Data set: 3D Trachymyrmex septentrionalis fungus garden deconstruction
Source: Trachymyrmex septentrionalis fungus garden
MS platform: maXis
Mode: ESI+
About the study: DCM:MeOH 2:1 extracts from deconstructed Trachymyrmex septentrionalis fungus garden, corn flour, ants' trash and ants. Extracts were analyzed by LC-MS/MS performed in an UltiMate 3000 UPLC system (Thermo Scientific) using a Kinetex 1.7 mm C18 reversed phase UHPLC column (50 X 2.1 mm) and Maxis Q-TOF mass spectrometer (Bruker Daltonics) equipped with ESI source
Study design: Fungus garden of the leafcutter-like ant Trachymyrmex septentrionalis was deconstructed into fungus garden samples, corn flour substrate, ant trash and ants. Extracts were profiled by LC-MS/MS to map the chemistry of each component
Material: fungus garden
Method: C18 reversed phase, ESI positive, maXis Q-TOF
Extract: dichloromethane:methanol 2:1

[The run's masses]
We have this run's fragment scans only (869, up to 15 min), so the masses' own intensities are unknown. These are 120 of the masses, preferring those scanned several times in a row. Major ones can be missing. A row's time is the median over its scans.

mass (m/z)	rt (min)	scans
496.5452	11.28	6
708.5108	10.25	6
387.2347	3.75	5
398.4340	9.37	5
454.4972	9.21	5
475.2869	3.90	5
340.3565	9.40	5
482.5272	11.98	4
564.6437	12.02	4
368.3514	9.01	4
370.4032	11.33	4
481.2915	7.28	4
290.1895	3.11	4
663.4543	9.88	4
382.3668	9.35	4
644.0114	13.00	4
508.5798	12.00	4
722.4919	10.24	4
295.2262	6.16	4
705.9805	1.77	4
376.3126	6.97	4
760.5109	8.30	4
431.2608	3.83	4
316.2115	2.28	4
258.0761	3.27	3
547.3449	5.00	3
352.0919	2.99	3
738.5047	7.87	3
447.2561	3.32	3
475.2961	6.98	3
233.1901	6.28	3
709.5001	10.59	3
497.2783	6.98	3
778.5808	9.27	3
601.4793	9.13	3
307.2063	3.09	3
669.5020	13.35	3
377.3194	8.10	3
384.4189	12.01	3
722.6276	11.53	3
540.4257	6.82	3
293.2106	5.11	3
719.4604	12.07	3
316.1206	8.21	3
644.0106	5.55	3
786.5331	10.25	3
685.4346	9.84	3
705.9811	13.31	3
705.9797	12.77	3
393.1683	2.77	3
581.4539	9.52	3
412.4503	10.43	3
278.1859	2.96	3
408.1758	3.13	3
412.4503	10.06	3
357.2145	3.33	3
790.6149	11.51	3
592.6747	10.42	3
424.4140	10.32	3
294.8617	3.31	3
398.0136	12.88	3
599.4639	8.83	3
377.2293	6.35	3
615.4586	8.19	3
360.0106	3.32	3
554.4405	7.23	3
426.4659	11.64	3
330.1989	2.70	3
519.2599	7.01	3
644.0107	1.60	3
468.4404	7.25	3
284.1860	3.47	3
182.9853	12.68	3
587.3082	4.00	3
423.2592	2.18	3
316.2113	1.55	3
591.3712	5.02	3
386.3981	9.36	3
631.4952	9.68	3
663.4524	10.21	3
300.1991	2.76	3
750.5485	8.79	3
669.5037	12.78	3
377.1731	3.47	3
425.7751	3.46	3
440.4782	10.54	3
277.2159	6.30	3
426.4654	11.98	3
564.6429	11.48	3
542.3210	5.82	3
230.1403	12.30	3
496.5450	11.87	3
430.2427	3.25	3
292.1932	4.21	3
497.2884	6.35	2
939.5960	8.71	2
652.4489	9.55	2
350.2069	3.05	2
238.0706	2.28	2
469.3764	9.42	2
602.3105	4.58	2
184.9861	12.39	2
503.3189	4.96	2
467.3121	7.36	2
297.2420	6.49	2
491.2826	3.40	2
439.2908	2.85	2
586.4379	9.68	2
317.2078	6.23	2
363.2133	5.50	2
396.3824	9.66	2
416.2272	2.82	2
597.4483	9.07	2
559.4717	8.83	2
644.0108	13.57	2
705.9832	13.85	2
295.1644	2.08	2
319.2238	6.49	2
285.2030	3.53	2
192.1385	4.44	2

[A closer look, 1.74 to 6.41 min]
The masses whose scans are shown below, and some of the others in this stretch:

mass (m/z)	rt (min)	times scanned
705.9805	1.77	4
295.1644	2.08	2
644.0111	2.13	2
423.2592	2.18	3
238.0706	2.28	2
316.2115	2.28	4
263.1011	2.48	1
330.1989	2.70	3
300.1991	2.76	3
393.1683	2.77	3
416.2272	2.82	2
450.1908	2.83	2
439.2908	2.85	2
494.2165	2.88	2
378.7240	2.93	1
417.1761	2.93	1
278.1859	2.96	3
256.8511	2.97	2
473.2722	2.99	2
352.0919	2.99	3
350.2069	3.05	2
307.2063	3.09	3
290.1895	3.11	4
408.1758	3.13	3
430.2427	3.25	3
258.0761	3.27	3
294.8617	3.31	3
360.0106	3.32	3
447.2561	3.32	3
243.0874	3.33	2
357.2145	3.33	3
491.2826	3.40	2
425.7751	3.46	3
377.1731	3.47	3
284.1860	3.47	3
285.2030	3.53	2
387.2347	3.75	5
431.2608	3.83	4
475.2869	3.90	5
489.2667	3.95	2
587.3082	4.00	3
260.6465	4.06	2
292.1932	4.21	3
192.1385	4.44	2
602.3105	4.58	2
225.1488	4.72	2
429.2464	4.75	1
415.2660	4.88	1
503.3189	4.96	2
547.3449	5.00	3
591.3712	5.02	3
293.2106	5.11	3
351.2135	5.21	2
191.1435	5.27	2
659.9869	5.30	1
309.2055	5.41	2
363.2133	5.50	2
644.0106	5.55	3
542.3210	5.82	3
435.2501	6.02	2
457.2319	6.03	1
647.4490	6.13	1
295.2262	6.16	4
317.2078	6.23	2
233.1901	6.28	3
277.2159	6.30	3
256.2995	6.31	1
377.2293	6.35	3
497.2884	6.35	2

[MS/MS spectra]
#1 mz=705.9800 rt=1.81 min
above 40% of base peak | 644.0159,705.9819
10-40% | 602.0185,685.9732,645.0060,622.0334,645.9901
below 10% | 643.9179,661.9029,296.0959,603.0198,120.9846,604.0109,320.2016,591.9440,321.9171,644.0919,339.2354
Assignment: Ion C19H22FKNO20S2+; neutral C19H22FNO20S2, RDBE 9; structure open.
Annotated peaks:
- 120.9846 C5H3FK+
- 591.9440 C17H12FKNO17S+
- 604.0109 C18H19FNO17S2+ (loss of CH3KO3)
- 622.0334 C19H21KNO20+ (loss of HFS2)
- 644.0159 C19H22FKO19S+•
- 645.0060 C18H21FKNO19S+•
- 645.9901 C18H20FKO20S+•
- 685.9732 C19H21KNO20S2+ (loss of HF)
- 705.9819 C19H22FKNO20S2+ precursor

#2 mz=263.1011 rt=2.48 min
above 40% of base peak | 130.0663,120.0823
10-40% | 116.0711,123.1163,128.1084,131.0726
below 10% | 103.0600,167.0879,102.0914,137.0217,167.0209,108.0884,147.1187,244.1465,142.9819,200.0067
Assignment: Ion C13H15N2O4+, likely [M+H]+ of C13H14N2O4; structure open. A better scan would help confirm this. Estimated probability 0.73.
Possible structures for C13H14N2O4 [M+H]+ (probability):
- 3-hydroxy-2-[[2-(1H-indol-3-yl)acetyl]amino]propanoic acid, O=C(Cc1c[nH]c2ccccc12)NC(CO)C(=O)O 0.10
- not listed 0.90
Annotated peaks:
- 116.0711 C5H10NO2+ (loss of C8H5NO2)
- 120.0823 C8H10N+ (loss of C5H5NO4)
- 130.0663 C9H8N+ (loss of C4H7NO4)

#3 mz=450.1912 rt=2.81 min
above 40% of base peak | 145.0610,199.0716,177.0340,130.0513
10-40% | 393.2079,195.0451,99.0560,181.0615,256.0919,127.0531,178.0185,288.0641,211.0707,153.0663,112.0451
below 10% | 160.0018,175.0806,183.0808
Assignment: Ion C18H32N3O8S+, likely [M+H]+ of C18H31N3O8S; structure open. Estimated probability 0.96. Class: Carboxylic acids and derivatives.
Annotated peaks:
- 99.0560 C4H7N2O+
- 130.0513 C5H8NO3+
- 145.0610 C5H9N2O3+
- 153.0663 C7H9N2O2+
- 178.0185 C5H8NO4S+
- 181.0615 C8H9N2O3+
- 199.0716 C8H11N2O4+
- 211.0707 C9H11N2O4+
- 288.0641 C10H14N3O5S+ (loss of C8H18O3)

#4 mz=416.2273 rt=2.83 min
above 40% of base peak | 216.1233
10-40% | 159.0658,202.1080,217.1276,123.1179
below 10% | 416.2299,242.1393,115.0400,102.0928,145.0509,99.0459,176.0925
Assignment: Ion C20H34NO8+, likely [M+H]+ of C20H33NO8; structure open. Estimated probability 0.98.
Possible structures for C20H33NO8 [M+H]+ (probability):
- COC(=O)CCC(=O)OCCN1C(C)(C)CC(OC(=O)CCC(=O)O)CC1(C)C (in silico) 0.17
- not listed 0.83
Annotated peaks:
- 102.0928 C5H12NO+
- 115.0400 C5H7O3+
- 123.1179 C9H15+
- 145.0509 C6H9O4+
- 159.0658 C7H11O4+
- 202.1080 C9H16NO4+
- 216.1233 C10H18NO4+
- 242.1393 C12H20NO4+ (loss of C8H14O4)
- 416.2299 C20H34NO8+ precursor

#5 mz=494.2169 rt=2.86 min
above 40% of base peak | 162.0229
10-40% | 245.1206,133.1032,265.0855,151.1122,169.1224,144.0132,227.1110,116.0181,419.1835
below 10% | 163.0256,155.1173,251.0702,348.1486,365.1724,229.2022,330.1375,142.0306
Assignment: Ion C20H36N3O9S+, likely [M+H]+ of C20H35N3O9S; structure open. Estimated probability 0.91. Class: Carboxylic acids and derivatives.
Possible structures for C20H35N3O9S [M+H]+ (probability):
- NC(CCC(=O)NC(CSC(CCCCCCCO)CC(=O)O)C(=O)NCC(=O)O)C(=O)O (in silico) 0.18
- not listed 0.82
Annotated peaks:
- 151.1122 C10H15O+
- 155.1173 C8H15N2O+
- 162.0229 C5H8NO3S+
- 169.1224 C10H17O2+
- 227.1110 C12H19O2S+
- 245.1206 C12H21O3S+
- 330.1375 C15H24NO5S+ (loss of C5H12N2O4)
- 348.1486 C15H26NO6S+ (loss of C5H10N2O3)
- 365.1724 C18H25N2O6+
- 419.1835 C18H31N2O7S+ (loss of C2H5NO2)

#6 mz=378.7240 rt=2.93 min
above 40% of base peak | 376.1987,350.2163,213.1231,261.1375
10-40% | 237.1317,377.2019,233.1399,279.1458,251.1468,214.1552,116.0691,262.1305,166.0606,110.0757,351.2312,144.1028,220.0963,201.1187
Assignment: Low-mass fragments fit 144.1028 C7H14NO2+. No formula scored well. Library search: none.

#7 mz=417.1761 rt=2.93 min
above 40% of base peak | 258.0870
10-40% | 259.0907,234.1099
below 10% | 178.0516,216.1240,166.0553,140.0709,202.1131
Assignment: Ion formula probably C20H25N4O6+. Estimated probability 0.66.
Annotated peaks:
- 178.0516 C9H8NO3+
- 234.1099 C8H16N3O5+ (loss of C12H9NO)
- 258.0870 C13H12N3O3+ (loss of C7H13NO3)

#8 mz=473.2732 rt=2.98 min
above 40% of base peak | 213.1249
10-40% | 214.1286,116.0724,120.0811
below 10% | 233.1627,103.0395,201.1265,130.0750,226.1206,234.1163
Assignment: Ion formula C25H37N4O5+; adduct and structure open. Estimated probability 0.98. Class: Polypeptides.
Annotated peaks:
- 103.0395 C4H7O3+
- 120.0811 C8H10N+
- 213.1249 C10H17N2O3+
- 233.1627 C9H21N4O3+

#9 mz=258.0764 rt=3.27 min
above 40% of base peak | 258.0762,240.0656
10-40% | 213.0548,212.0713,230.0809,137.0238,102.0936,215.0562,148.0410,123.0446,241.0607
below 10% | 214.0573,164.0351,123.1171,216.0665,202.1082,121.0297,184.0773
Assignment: Ion C14H12NO4+, likely [M+H]+ of C14H11NO4; structure open. Estimated probability 0.98.
Possible structures for C14H11NO4 [M+H]+ (probability):
- Clitocybin A, O=C1c2cc(O)cc(O)c2CN1c1ccc(O)cc1 0.15
- not listed 0.85
Annotated peaks:
- 121.0297 C7H5O2+ (loss of C7H7NO2)
- 123.0446 C7H7O2+ (loss of C7H5NO2)
- 137.0238 C7H5O3+ (loss of C7H7NO)
- 164.0351 C8H6NO3+ (loss of C6H6O)
- 184.0773 C12H10NO+ (loss of C2H2O3)
- 212.0713 C13H10NO2+ (loss of CH2O2)
- 213.0548 C13H9O3+ (loss of CH3NO)
- 216.0665 C12H10NO3+ (loss of C2H2O)
- 230.0809 C13H12NO3+ (loss of CO)
- 240.0656 C14H10NO3+ (loss of H2O)
- 258.0762 C14H12NO4+ precursor

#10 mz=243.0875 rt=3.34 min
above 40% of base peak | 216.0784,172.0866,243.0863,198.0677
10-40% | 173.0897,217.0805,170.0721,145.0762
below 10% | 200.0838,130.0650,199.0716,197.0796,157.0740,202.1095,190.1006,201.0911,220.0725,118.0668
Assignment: Putatively lumichrome (C12H10N4O2, [M+H]+): Cc1cc2nc3[nH]c(=O)[nH]c(=O)c3nc2cc1C. (Organoheterocyclic compounds > Pteridines and derivatives).
Annotated peaks:
- 130.0650 C9H8N+ (loss of C3H3N3O2)
- 145.0762 C9H9N2+ (loss of C3H2N2O2)
- 170.0721 C10H8N3+ (loss of C2H3NO2)
- 172.0866 C10H10N3+ (loss of C2HNO2)
- 198.0677 C11H8N3O+ (loss of CH3NO)
- 200.0838 C11H10N3O+ (loss of HNCO)
- 216.0784 C11H10N3O2+ (loss of HCN)
- 243.0863 C12H11N4O2+ precursor

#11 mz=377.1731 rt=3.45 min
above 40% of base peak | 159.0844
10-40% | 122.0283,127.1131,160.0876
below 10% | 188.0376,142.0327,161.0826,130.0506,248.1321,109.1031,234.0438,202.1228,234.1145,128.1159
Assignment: Ion C16H29N2O6S+, likely [M+H]+ of C16H28N2O6S; structure open. Estimated probability 0.97. Class: Carboxylic acids and derivatives.
Possible structures for C16H28N2O6S [M+H]+ (probability):
- CCCCCC(=O)CCSCC(NC(=O)CCC(N)C(=O)O)C(=O)O (in silico) 0.19
- not listed 0.81
Annotated peaks:
- 122.0283 C3H8NO2S+
- 127.1131 C8H15O+
- 130.0506 C5H8NO3+
- 142.0327 C6H8NOS+
- 159.0844 C8H15OS+
- 188.0376 C7H10NO3S+ (loss of C9H19NO3)

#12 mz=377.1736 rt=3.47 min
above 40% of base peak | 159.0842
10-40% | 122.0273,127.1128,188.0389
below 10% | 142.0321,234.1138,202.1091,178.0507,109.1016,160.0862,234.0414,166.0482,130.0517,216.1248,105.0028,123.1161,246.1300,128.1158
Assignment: Ion C16H29N2O6S+, likely [M+H]+ of C16H28N2O6S; structure open. Estimated probability 0.95. Class: Carboxylic acids and derivatives.
Possible structures for C16H28N2O6S [M+H]+ (probability):
- CCCCCC(=O)CCSCC(NC(=O)CCC(N)C(=O)O)C(=O)O (in silico) 0.19
- not listed 0.81
Annotated peaks:
- 109.1016 C8H13+
- 122.0273 C3H8NO2S+
- 127.1128 C8H15O+
- 142.0321 C6H8NOS+
- 159.0842 C8H15OS+
- 178.0507 C9H8NO3+
- 188.0389 C7H10NO3S+ (loss of C9H19NO3)
- 202.1091 C9H16NO4+ (loss of C7H13NO2S)
- 234.1138 C13H16NO3+

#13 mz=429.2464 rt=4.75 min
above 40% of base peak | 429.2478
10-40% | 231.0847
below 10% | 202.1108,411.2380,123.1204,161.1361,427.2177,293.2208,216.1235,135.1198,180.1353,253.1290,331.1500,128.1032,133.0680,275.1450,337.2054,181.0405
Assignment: Losses from the precursor: H2O to 411.2380. No formula scored well. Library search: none.

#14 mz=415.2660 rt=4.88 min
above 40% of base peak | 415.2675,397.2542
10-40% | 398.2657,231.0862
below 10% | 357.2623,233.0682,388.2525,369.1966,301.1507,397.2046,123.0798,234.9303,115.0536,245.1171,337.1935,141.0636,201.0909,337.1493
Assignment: Ion formula C20H40NaO7+; adduct and structure open. A better scan would help confirm this.

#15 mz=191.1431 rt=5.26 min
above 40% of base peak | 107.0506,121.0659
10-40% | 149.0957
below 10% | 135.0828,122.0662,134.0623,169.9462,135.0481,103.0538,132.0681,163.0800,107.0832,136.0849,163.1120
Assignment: Ion formula C13H19O+; adduct and structure open. Estimated probability 1.00.
Annotated peaks:
- 103.0538 C8H7+ (loss of C5H12O)
- 107.0506 C7H7O+ (loss of C6H12)
- 121.0659 C8H9O+ (loss of C5H10)
- 149.0957 C10H13O+ (loss of C3H6)
- 163.1120 C11H15O+ (loss of C2H4)

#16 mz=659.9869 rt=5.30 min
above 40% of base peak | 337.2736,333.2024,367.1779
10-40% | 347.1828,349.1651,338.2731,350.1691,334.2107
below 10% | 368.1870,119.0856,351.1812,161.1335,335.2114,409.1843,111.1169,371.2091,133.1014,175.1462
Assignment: Low-mass fragments fit 161.1335 C12H17+, 133.1014 C10H13+, 119.0856 C9H11+, 111.1169 C8H15+. No formula scored well. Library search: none.

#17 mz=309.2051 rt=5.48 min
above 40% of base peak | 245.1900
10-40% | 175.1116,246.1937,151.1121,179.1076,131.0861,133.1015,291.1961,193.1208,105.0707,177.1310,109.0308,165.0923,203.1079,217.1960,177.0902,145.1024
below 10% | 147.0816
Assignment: Ion formula C18H29O4+; adduct and structure open. Estimated probability 1.00.
Annotated peaks:
- 105.0707 C8H9+
- 131.0861 C10H11+ (loss of C8H18O4)
- 133.1015 C10H13+ (loss of C8H16O4)
- 145.1024 C11H13+ (loss of C7H16O4)
- 147.0816 C10H11O+ (loss of C8H18O3)
- 151.1121 C10H15O+ (loss of C8H14O3)
- 165.0923 C10H13O2+ (loss of C8H16O2)
- 175.1116 C12H15O+ (loss of C6H14O3)
- 179.1076 C11H15O2+ (loss of C7H14O2)
- 217.1960 C16H25+ (loss of C2H4O4)
- 245.1900 C17H25O+ (loss of CH2O2 + H2O)
- 291.1961 C18H27O3+ (loss of H2O)

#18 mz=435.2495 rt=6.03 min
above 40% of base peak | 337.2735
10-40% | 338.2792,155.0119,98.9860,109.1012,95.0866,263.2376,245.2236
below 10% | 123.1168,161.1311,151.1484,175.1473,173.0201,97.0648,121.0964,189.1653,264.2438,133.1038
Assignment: Tentatively the lipid LPA 18:2 (C21H39O7P, [M+H]+). Estimated probability 0.56.
Annotated peaks:
- 95.0866 C7H11+
- 97.0648 C6H9O+
- 109.1012 C8H13+
- 123.1168 C9H15+
- 151.1484 C11H19+
- 155.0119 C3H8O5P+
- 189.1653 C14H21+
- 263.2376 C18H31O+ (loss of C3H9O6P)
- 337.2735 C21H37O3+ (loss of H3PO4)

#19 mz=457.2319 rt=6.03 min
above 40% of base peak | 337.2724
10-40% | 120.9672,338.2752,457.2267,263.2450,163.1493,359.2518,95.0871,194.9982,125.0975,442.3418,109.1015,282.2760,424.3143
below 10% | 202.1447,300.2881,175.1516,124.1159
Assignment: Comes out with scan 18, and the two masses fit one molecule, C21H39O7P, as [M+H]+ there and [M+Na]+ here. Probably LPA 18:2, C21H39O7P, as [M+Na]+. A better scan would help confirm this. Estimated probability 0.84.
Annotated peaks:
- 109.1015 C8H13+
- 125.0975 C8H13O+
- 163.1493 C12H19+
- 337.2724 C19H38NaO3+ (loss of C2HO4P)

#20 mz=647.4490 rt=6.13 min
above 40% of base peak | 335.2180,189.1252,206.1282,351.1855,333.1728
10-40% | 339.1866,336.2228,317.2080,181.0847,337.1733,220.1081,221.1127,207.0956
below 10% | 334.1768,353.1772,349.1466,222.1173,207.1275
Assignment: Ion formula probably C36H64NaO8+. This spectrum alone may not be enough to confirm it.

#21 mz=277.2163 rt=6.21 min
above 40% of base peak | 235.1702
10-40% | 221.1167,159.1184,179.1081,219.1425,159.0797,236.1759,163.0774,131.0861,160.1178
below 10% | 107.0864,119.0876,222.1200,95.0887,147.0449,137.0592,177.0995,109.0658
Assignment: Ion formula C18H29O2+; adduct and structure open. Estimated probability 0.98.
Possible structures for C18H28O2 [M+H]+ (probability):
- Bolandiol, CC12CCC3C4CCC(O)C=C4CCC3C1CCC2O 0.07
- 19-Nor-5-androstenediol, CC12CCC3C4CCC(O)CC4=CCC3C1CCC2O 0.04
- CC(C)C=C1CCC2(C1)C(=O)C=C(OC(C)C)CC2C 0.04
- not listed 0.85
Annotated peaks:
- 107.0864 C8H11+ (loss of C10H18O2)
- 109.0658 C7H9O+ (loss of C11H20O)
- 131.0861 C10H11+ (loss of C8H18O2)
- 137.0592 C8H9O2+ (loss of C10H20)
- 159.1184 C12H15+ (loss of C6H14O2)
- 179.1081 C11H15O2+ (loss of C7H14)
- 235.1702 C15H23O2+ (loss of C3H6)

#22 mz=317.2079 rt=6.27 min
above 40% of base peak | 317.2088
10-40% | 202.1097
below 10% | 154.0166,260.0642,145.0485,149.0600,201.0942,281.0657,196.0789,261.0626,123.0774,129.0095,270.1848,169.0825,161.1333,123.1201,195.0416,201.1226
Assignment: Ion formula C18H30NaO3+; adduct and structure open. This ion alone may not settle the call.

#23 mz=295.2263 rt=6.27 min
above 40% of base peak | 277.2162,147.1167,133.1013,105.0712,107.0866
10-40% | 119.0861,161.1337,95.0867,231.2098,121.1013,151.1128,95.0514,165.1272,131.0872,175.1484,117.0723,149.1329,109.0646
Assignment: Ion formula probably C18H31O3+. Estimated probability 0.80.
Annotated peaks:
- 95.0867 C7H11+
- 105.0712 C8H9+ (loss of C10H22O3)
- 107.0866 C8H11+ (loss of C10H20O3)
- 109.0646 C7H9O+ (loss of C11H22O2)
- 119.0861 C9H11+ (loss of C9H20O3)
- 121.1013 C9H13+ (loss of C9H18O3)
- 133.1013 C10H13+ (loss of C8H18O3)
- 147.1167 C11H15+ (loss of C7H16O3)
- 149.1329 C11H17+ (loss of C7H14O3)
- 151.1128 C10H15O+ (loss of C8H16O2)
- 161.1337 C12H17+ (loss of C6H14O3)
- 165.1272 C11H17O+ (loss of C7H14O2)
- 175.1484 C13H19+ (loss of C5H12O3)
- 277.2162 C18H29O2+ (loss of H2O)

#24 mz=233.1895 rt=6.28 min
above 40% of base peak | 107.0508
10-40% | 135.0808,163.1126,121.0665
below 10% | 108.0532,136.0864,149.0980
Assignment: Ion formula probably C16H25O+. This spectrum alone may not be enough to confirm it. Some main peaks are unassigned, so the spectrum may be mixed.

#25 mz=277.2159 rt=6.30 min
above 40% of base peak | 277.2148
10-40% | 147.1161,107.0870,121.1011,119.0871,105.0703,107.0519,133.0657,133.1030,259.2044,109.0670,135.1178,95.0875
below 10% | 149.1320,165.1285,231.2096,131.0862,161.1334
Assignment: Low-mass fragments fit 165.1285 C11H17O+, 161.1334 C12H17+, 135.1178 C10H15+, 131.0862 C10H11+, 121.1011 C9H13+, 107.0870 C8H11+, 105.0703 C8H9+. No formula scored well. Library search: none.

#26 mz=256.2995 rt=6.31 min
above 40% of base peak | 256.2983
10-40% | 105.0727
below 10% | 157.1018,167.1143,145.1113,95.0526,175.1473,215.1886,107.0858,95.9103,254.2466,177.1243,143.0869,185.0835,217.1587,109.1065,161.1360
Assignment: No formula scored well. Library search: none.

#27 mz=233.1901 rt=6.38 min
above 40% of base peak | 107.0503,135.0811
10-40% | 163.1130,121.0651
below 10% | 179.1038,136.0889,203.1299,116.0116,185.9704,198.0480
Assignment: Ion formula C16H25O+; adduct and structure open. Estimated probability 1.00.
Annotated peaks:
- 107.0503 C7H7O+ (loss of C9H18)
- 121.0651 C8H9O+ (loss of C8H16)
- 135.0811 C9H11O+ (loss of C7H14)
- 163.1130 C11H15O+ (loss of C5H10)

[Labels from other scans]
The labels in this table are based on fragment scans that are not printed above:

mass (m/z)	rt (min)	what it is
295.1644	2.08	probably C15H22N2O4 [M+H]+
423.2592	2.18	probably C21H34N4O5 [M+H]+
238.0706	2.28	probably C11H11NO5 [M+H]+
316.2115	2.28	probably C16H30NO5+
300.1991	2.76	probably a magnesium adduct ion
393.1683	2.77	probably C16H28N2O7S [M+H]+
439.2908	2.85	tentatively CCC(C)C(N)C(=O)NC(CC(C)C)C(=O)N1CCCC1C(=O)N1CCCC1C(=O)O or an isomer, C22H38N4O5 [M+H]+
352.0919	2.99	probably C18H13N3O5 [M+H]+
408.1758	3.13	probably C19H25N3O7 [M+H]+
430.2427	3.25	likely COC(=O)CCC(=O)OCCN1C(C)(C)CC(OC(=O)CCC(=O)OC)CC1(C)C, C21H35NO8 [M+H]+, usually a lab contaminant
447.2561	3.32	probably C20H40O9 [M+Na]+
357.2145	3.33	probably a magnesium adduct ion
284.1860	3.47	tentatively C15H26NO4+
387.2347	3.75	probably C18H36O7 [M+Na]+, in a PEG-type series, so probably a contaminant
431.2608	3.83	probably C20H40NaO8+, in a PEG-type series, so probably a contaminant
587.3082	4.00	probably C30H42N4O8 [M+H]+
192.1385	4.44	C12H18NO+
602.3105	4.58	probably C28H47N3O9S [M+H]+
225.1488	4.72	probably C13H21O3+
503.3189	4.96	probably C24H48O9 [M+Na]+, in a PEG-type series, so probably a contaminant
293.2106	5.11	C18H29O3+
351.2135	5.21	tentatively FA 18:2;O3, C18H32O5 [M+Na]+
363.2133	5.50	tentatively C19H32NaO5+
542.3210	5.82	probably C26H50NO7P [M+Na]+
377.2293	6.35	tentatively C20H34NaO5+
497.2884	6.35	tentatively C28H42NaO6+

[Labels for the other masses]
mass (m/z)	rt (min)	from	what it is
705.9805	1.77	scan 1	C19H22FKNO20S2+
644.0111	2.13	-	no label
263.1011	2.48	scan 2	probably C13H14N2O4 [M+H]+
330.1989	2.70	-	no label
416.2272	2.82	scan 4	probably C20H33NO8 [M+H]+
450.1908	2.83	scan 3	probably C18H31N3O8S [M+H]+
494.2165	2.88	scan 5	probably C20H35N3O9S [M+H]+
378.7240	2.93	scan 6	no label
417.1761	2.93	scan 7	tentatively C20H25N4O6+
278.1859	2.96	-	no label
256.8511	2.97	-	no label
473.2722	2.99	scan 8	C25H37N4O5+
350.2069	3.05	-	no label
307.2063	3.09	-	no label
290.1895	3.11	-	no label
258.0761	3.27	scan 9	probably C14H11NO4 [M+H]+
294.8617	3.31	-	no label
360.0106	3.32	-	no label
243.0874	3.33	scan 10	putatively lumichrome, C12H10N4O2 [M+H]+
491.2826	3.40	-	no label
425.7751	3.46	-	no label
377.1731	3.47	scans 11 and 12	probably C16H28N2O6S [M+H]+
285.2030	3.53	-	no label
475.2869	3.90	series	probably an ethoxylated polymer, in a series 44.026 Da apart in neutral mass
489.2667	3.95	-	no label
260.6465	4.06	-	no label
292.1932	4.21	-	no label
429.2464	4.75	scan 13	no label
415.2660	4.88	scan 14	probably C20H40NaO7+, in a PEG-type series, so probably a contaminant
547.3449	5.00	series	probably an ethoxylated polymer, in a series 44.026 Da apart in neutral mass
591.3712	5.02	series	probably an ethoxylated polymer, in a series 44.026 Da apart in neutral mass
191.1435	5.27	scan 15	C13H19O+
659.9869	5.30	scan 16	no label
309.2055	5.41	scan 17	C18H29O4+
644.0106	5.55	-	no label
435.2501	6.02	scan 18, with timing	probably [M+H]+ of the molecule that gives 457.2319 (likely LPA 18:2)
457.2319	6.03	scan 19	likely LPA 18:2, C21H39O7P [M+Na]+
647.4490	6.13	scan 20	tentatively C36H64NaO8+
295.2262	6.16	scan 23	tentatively C18H31O3+
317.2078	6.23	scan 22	probably C18H30NaO3+
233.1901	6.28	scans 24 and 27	tentatively C16H25O+ (the spectrum may be mixed)
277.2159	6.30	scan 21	C18H29O2+
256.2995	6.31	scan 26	no label

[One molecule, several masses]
- At 6.03 min, 2 masses probably come from one molecule, likely LPA 18:2 (C21H39O7P): 457.2319 [M+Na]+ and 435.2501 [M+H]+.